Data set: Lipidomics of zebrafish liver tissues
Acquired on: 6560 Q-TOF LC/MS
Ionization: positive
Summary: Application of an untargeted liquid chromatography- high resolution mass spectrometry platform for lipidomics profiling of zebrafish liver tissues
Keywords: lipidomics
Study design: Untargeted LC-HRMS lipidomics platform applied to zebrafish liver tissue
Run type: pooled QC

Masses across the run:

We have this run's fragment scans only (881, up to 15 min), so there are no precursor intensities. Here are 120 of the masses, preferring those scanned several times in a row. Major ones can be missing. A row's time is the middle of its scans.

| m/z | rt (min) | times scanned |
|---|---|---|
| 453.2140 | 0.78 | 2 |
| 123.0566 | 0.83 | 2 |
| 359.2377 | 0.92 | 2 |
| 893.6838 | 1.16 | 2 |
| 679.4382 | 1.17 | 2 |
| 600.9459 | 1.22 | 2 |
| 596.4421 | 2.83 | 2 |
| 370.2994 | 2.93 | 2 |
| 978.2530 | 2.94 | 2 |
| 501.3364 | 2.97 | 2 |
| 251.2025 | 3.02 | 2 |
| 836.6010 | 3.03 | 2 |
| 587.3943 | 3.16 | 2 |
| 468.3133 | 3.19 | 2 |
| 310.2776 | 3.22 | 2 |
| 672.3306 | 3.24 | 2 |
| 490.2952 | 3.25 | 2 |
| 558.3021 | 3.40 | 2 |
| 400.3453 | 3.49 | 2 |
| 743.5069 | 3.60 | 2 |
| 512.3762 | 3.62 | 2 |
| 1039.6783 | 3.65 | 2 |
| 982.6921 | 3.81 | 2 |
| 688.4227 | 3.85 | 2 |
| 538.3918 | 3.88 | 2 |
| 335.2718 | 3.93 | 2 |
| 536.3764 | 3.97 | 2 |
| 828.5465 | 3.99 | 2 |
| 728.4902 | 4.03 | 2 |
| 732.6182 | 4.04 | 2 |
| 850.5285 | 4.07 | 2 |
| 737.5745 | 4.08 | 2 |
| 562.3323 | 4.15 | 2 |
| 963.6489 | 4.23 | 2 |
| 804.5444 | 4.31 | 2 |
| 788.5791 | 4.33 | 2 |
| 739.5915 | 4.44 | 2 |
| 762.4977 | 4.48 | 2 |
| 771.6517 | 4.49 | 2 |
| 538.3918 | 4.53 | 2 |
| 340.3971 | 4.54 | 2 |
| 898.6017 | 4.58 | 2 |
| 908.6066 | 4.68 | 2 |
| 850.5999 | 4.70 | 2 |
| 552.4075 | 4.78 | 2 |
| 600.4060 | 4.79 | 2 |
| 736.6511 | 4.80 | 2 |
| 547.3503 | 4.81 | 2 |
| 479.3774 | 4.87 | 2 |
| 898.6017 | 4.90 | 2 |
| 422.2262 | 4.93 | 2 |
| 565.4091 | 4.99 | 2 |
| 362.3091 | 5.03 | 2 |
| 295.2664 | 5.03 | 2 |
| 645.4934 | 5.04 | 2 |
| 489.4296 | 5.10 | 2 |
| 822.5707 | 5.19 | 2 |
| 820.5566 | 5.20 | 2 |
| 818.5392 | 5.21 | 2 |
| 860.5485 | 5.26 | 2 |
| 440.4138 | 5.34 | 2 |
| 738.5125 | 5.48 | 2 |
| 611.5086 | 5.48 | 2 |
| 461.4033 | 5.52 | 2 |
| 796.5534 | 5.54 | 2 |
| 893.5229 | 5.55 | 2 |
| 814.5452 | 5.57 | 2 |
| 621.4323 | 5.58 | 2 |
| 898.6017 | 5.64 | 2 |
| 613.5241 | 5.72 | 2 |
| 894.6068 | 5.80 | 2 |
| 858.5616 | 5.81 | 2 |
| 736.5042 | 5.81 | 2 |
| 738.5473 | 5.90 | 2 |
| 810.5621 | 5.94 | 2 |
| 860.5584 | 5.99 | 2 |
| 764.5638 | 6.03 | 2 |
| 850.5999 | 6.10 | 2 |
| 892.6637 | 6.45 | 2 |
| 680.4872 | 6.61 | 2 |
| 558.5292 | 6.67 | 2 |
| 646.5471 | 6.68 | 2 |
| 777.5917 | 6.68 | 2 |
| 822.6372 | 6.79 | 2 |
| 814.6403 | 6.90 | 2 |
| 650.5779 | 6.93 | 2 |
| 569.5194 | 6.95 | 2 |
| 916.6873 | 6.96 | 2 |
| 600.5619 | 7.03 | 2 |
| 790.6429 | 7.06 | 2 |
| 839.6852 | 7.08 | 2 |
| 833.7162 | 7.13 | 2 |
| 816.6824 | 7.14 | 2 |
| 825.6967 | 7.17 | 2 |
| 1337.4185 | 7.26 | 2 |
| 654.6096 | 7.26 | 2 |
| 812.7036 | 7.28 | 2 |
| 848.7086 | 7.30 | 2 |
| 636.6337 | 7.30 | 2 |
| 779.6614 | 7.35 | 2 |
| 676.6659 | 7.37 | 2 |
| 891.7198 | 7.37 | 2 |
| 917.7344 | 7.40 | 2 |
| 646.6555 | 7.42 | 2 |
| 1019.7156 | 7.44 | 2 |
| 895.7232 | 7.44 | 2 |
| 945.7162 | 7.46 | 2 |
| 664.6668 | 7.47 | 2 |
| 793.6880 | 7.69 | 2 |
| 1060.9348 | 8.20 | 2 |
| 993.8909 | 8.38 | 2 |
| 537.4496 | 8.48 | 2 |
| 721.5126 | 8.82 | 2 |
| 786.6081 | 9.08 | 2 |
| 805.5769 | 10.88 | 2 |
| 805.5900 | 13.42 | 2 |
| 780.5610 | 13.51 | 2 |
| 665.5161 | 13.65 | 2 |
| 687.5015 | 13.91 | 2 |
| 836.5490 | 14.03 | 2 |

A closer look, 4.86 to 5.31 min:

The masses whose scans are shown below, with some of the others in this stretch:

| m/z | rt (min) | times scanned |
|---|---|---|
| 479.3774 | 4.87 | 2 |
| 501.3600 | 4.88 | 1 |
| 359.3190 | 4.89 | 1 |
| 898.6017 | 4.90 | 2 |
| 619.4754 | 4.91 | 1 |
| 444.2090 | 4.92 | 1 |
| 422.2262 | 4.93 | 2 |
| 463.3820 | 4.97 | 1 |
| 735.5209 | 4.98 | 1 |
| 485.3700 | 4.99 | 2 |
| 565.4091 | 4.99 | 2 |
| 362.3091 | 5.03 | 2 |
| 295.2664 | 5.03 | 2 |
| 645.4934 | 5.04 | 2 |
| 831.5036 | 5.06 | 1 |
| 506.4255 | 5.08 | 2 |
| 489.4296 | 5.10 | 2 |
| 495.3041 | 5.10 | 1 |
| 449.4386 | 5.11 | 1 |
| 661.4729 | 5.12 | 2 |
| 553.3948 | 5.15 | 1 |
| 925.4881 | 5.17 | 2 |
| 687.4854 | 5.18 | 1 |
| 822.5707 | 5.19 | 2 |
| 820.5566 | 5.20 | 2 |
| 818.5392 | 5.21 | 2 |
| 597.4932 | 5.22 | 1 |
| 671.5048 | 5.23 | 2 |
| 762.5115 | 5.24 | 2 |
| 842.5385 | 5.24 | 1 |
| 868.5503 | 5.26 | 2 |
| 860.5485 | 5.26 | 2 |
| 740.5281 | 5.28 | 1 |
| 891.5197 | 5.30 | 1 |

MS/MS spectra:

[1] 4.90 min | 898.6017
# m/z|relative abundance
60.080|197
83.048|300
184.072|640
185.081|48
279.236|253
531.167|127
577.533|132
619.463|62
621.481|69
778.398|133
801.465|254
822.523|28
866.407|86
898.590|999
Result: Likely the lipid PC 44:10;O (C52H84NO9P, [M+H]+).
Peak formulas, by exact mass:
- 60.080 = C3H10N+
- 83.048 = C5H7O+
- 185.081 = C9H13O4+
- 898.590 = precursor

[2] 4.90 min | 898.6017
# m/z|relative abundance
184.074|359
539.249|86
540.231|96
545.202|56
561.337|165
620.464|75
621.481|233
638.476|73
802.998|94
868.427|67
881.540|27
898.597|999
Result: A weak lead: PC 44:10;O, C52H84NO9P, [M+H]+.
Peak formulas, by exact mass:
- 184.074 = C5H15NO4P+
- 561.337 = C35H48NO3P+•
- 898.597 = precursor

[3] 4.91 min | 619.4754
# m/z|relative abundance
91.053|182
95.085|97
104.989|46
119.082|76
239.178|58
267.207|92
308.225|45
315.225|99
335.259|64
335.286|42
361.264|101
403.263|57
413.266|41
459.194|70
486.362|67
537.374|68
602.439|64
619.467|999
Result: Fragments with one fitting formula: 95.085 C7H11+.

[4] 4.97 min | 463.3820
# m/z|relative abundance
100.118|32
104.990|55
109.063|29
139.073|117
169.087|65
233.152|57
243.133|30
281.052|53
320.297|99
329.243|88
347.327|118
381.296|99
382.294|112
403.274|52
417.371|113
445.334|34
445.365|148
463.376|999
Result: Mass differences fit CH2O2 to 417.371.

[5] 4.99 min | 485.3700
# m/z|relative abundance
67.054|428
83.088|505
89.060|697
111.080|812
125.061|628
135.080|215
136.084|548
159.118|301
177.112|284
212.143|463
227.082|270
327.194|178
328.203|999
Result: Fragments with one fitting formula: 159.118 C12H15+, 89.060 C4H9O2+, 67.054 C5H7+.

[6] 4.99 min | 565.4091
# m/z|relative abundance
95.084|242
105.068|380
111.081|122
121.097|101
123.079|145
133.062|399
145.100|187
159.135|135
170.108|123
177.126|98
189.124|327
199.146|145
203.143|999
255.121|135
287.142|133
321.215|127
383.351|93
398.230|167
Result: Tentatively Canthaxanthin (Euglenanone), CC(C=CC=C(C)C=CC1=C(C)C(=O)CCC1(C)C)=CC=CC=C(C)C=CC=C(C)C=CC1=C(C)C(=O)CCC1(C)C or a related isomer (C40H52O2, [M+H]+).

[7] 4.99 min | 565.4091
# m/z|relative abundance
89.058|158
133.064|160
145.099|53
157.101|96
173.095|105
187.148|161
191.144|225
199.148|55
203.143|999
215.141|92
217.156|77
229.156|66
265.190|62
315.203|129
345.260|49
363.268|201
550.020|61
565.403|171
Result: [M+H]+ of C40H52O2: Canthaxanthin (Euglenanone), CC(C=CC=C(C)C=CC1=C(C)C(=O)CCC1(C)C)=CC=CC=C(C)C=CC=C(C)C=CC1=C(C)C(=O)CCC1(C)C, or an isomer much like it. Likely class: Prenol lipids.
Peak formulas, by exact mass:
- 157.101 = C12H13+
- 173.095 = C12H13O+
- 187.148 = C14H19+
- 199.148 = C15H19+
- 203.143 = C14H19O+
- 345.260 = C26H33+
- 363.268 = C26H35O+
- 565.403 = precursor
Candidates for C40H52O2 [M+H]+, with the chance of each:
- Canthaxanthin (Euglenanone), CC(C=CC=C(C)C=CC1=C(C)C(=O)CCC1(C)C)=CC=CC=C(C)C=CC=C(C)C=CC1=C(C)C(=O)CCC1(C)C: 42%
- CC(C=CC=C(C)C=CC1=C(C)CC(=O)CC1(C)C)=CC=CC=C(C)C=CC=C(C)C=CC1=C(C)CC(=O)CC1(C)C: 11%
- CC(=O)C1=C(C=CC(C)=CC=CC(C)=CC=CC=C(C)C=CC=C(C)C=CC2=C(C(C)=O)CCC2(C)C)C(C)(C)CC1: 11%
- CC(C=CC=C(C)C=CC1=CC(=O)C(C)CC1(C)C)=CC=CC=C(C)C=CC=C(C)C=CC1=C(C)C(=O)CCC1(C)C: 9%
- CC(C=CC=C(C)C=CC1=C(C)CCC(=O)C1(C)C)=CC=CC=C(C)C=CC=C(C)C=CC1=C(C)CCC(=O)C1(C)C: 7%
- other: 20%

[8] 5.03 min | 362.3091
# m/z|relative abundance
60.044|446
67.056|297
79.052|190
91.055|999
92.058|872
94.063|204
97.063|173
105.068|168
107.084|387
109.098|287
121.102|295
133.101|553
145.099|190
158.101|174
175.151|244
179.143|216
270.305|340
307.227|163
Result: Ion formula C23H40NO2+; adduct and structure open.

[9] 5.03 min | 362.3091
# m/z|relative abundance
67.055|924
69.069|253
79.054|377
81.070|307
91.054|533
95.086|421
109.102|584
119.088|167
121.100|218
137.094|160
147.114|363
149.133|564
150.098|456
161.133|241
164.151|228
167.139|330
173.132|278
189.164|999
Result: Ion formula C23H40NO2+; adduct and structure open.
Peak formulas, by exact mass:
- 67.055 = C5H7+
- 69.069 = C5H9+
- 79.054 = C6H7+
- 81.070 = C6H9+
- 91.054 = C7H7+
- 95.086 = C7H11+
- 109.102 = C8H13+
- 121.100 = C9H13+
- 149.133 = C11H17+
- 161.133 = C12H17+
- 173.132 = C13H17+
- 189.164 = C14H21+

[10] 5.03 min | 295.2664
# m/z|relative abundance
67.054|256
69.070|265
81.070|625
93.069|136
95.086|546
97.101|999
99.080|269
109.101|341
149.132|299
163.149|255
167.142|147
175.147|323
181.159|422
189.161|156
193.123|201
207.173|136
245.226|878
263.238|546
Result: C19H35O2+; most likely C19H34O2 as [M+H]+. No structure assigned. Likely class: Fatty Acyls.
Peak formulas, by exact mass:
- 67.054 = C5H7+
- 69.070 = C5H9+
- 81.070 = C6H9+
- 95.086 = C7H11+
- 97.101 = C7H13+
- 99.080 = C6H11O+
- 109.101 = C8H13+
- 149.132 = C11H17+
- 167.142 = C11H19O+
- 181.159 = C12H21O+
- 207.173 = C14H23O+ loss of C5H12O
- 245.226 = C18H29+
- 263.238 = C18H31O+ loss of CH4O

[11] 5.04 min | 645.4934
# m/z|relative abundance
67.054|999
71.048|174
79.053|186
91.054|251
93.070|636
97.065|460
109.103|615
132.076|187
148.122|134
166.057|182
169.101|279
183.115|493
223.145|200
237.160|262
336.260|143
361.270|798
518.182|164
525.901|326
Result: Fragments with one fitting formula: 169.101 C13H13+, 97.065 C6H9O+, 93.070 C7H9+, 91.054 C7H7+, 67.054 C5H7+.

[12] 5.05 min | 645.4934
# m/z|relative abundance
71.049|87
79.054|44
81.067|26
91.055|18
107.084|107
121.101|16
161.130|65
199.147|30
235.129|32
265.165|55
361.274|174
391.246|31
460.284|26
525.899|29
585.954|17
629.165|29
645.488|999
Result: Fragments with one fitting formula: 121.101 C9H13+, 91.055 C7H7+, 79.054 C6H7+.

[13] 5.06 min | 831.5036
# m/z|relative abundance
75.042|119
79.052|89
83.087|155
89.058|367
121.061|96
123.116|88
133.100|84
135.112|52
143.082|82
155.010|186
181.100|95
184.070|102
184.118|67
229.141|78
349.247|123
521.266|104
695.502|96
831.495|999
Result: Fragments with one fitting formula: 135.112 C5H15N2O2+, 123.116 C9H15+.

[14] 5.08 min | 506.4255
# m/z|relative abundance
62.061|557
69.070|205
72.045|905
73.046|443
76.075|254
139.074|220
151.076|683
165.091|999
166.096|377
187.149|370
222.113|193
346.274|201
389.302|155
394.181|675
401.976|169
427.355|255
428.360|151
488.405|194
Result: Fragments with one fitting formula: 151.076 C9H11O2+, 76.075 C3H10NO+, 72.045 C3H6NO+, 69.070 C5H9+.

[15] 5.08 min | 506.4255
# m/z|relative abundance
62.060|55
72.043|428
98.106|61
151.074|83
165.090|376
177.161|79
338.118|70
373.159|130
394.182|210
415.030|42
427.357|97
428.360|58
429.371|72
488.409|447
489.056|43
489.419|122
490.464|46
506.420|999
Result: Mass differences fit H2O to 488.409. Fragments with one fitting formula: 62.060 C2H8NO+.

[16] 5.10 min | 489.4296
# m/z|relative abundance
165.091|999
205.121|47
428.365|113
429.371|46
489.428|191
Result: Ranked ion formulas (unconfirmed): C27H57N2O5+, score 0.48.

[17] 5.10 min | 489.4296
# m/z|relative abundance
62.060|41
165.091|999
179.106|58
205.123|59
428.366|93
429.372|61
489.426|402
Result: Ranked ion formulas (unconfirmed): C27H57N2O5+, score 0.21.

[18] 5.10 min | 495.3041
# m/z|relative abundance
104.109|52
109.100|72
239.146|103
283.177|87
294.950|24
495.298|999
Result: Ion formula probably C29H45NaO3P+. Another ion of the same compound would help confirm this.

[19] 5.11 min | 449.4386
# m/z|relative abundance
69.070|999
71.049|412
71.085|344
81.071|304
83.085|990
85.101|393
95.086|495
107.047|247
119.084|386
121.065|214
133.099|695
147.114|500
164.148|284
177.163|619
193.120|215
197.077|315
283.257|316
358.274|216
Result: Fragments with one fitting formula: 121.065 C8H9O+, 95.086 C7H11+, 85.101 C6H13+, 83.085 C6H11+, 71.085 C5H11+, 69.070 C5H9+.

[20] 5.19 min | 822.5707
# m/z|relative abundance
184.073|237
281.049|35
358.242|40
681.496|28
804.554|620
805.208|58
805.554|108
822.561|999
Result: Likely the lipid PC 38:6;O (C46H80NO9P, [M+H]+).
Peak formulas, by exact mass:
- 184.073 = C5H15NO4P+
- 804.554 = C46H79NO8P+ loss of H2O
- 822.561 = precursor

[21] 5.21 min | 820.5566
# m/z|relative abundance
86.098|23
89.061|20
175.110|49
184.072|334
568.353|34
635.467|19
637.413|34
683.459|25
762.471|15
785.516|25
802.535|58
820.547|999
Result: C46H79NO9P+; most likely C46H78NO9P as [M+H]+. No structure assigned. Likely class: Glycerophospholipids.
Peak formulas, by exact mass:
- 568.353 = C31H53O7P+•
- 637.413 = C35H60NO7P+•
- 762.471 = C42H69NO9P+ loss of C4H10
- 785.516 = C46H74O8P+ loss of H2O + NH3
- 802.535 = C46H77NO8P+ loss of H2O
- 820.547 = precursor

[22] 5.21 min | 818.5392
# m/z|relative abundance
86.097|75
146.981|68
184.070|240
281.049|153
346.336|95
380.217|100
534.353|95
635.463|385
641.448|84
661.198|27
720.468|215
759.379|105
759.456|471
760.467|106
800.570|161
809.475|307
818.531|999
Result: C44H78NNaO9P+; most likely C44H78NO9P as [M+Na]+. No structure assigned.
Peak formulas, by exact mass:
- 146.981 = C2H5NaO4P+
- 759.456 = C41H69NaO9P+ loss of C3H9N
- 760.467 = C41H70NaO9P+•
- 818.531 = precursor

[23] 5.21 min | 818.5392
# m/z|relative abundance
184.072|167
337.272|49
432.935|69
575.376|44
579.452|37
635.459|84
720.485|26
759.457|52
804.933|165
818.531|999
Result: C46H77NO9P+; most likely C46H76NO9P as [M+H]+. No structure assigned.
Peak formulas, by exact mass:
- 184.072 = C5H15NO4P+
- 337.272 = C21H37O3+
- 575.376 = C33H54NO5P+•
- 579.452 = C35H64O4P+
- 635.459 = C41H64O3P+
- 759.457 = C43H68O9P+ loss of C3H9N
- 818.531 = precursor

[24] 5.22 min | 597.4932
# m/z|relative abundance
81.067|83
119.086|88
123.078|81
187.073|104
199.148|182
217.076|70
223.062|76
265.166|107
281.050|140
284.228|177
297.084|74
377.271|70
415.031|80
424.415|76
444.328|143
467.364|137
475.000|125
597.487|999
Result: Ion formula probably C39H65O4+. A better scan would help confirm this.

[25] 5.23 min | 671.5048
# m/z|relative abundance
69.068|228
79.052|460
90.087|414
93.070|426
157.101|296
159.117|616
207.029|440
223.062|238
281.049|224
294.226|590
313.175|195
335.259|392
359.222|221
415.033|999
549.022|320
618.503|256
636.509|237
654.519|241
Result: Fragments with one fitting formula: 159.117 C12H15+, 157.101 C12H13+, 93.070 C7H9+.

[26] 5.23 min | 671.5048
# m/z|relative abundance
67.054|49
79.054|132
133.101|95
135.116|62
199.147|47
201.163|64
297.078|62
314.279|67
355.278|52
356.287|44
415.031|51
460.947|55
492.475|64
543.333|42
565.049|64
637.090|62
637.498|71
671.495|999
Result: Fragments with one fitting formula: 133.101 C10H13+, 79.054 C6H7+, 67.054 C5H7+.

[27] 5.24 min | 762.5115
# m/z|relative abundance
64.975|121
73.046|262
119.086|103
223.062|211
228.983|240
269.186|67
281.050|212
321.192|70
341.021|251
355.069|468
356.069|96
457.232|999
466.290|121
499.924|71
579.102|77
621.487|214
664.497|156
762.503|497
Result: Mass differences fit C2H8NO4P to 621.487. Fragments with one fitting formula: 119.086 C9H11+.

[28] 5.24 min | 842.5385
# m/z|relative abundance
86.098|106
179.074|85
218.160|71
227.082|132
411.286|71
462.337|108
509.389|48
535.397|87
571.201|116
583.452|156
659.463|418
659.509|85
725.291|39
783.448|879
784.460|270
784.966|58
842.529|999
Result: Appears at about the same time as scan 21, and the two masses fit one molecule, C46H78NO9P, as [M+H]+ there and [M+Na]+ here. So this ion is probably C46H78NNaO9P+.

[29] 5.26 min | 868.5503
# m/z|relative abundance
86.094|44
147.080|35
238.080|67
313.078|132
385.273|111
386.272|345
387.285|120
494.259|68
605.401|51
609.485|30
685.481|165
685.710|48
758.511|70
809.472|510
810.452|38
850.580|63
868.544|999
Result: Ion formula probably C48H80NNaO9P+.
Peak formulas, by exact mass:
- 147.080 = C10H11O+
- 238.080 = C6H18NNaO5P+
- 387.285 = C23H40NaO3+
- 809.472 = C45H71NaO9P+ loss of C3H9N
- 868.544 = precursor

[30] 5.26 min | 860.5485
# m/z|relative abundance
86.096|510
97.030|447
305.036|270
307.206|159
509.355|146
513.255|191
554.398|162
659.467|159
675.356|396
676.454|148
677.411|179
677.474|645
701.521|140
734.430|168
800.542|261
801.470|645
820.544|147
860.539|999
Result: A weak lead: PC 38:6;O2, C46H80NO10P, [M+Na]+.
Peak formulas, by exact mass:
- 86.096 = C5H12N+
- 307.206 = C22H27O+
- 801.470 = C43H71NaO10P+ loss of C3H9N
- 860.539 = precursor

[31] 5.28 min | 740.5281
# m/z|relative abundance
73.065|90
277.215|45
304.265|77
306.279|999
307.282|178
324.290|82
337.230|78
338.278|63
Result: Likely LNAPE 18:2/N-18:2, CCCCCC=CCC=CCCCCCCCC(=O)NCCOP(=O)(O)OCC(O)COC(=O)CCCCCCCC=CCC=CCCCCC or a close isomer (C41H74NO8P, [M+H]+). Likely class: Glycerophospholipids.
Peak formulas, by exact mass:
- 73.065 = C4H9O+
- 277.215 = C18H29O2+
- 304.265 = C20H34NO+
- 306.279 = C20H36NO+
- 324.290 = C20H38NO2+

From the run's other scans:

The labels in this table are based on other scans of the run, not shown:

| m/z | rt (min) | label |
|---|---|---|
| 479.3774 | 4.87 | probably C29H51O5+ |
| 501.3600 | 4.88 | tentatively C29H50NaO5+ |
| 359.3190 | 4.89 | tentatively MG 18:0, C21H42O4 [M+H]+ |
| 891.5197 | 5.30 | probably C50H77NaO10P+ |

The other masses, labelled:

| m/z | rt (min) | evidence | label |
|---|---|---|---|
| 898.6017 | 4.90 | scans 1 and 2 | likely PC 44:10;O, C52H84NO9P [M+H]+ |
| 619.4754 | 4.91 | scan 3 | unlabelled |
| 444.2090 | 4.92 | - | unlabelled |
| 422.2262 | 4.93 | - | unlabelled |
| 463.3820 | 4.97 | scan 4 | unlabelled |
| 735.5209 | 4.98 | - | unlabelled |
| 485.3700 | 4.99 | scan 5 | unlabelled |
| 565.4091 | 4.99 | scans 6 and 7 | Canthaxanthin (Euglenanone) or an isomer, C40H52O2 [M+H]+ |
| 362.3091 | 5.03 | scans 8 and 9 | probably C23H40NO2+ |
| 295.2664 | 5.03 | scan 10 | probably C19H34O2 [M+H]+ |
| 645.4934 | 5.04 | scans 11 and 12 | unlabelled |
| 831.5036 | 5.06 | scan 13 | unlabelled |
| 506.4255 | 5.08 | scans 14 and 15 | unlabelled |
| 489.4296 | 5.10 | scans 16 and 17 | unlabelled |
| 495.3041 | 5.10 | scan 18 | tentatively C29H45NaO3P+ |
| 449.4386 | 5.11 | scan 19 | unlabelled |
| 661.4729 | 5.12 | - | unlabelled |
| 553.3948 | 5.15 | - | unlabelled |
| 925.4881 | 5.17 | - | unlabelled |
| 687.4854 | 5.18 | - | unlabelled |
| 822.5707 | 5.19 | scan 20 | likely PC 38:6;O, C46H80NO9P [M+H]+ |
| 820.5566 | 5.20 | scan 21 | probably C46H78NO9P [M+H]+ |
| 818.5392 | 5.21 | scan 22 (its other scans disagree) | probably C44H78NO9P [M+Na]+ |
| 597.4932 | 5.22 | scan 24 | tentatively C39H65O4+ |
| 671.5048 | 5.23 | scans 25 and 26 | unlabelled |
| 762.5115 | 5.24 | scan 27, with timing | probably [M+Na]+ of the molecule that gives 740.5281 (likely LNAPE 18:2/N-18:2 or an isomer) |
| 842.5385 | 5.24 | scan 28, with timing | probably [M+Na]+ of the molecule that gives 820.5566 (C46H78NO9P) |
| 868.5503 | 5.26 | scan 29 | tentatively C48H80NNaO9P+ |
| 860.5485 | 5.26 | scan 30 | tentatively PC 38:6;O2, C46H80NO10P [M+Na]+ |
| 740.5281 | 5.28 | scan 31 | likely LNAPE 18:2/N-18:2 or an isomer, C41H74NO8P [M+H]+ |

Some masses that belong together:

- At 5.20 min, 2 masses probably come from one molecule, C46H78NO9P: 820.5566 [M+H]+ and 842.5385 [M+Na]+.
- At 5.28 min, 2 masses probably come from one molecule, likely LNAPE 18:2/N-18:2 or an isomer (C41H74NO8P): 740.5281 [M+H]+ and 762.5115 [M+Na]+.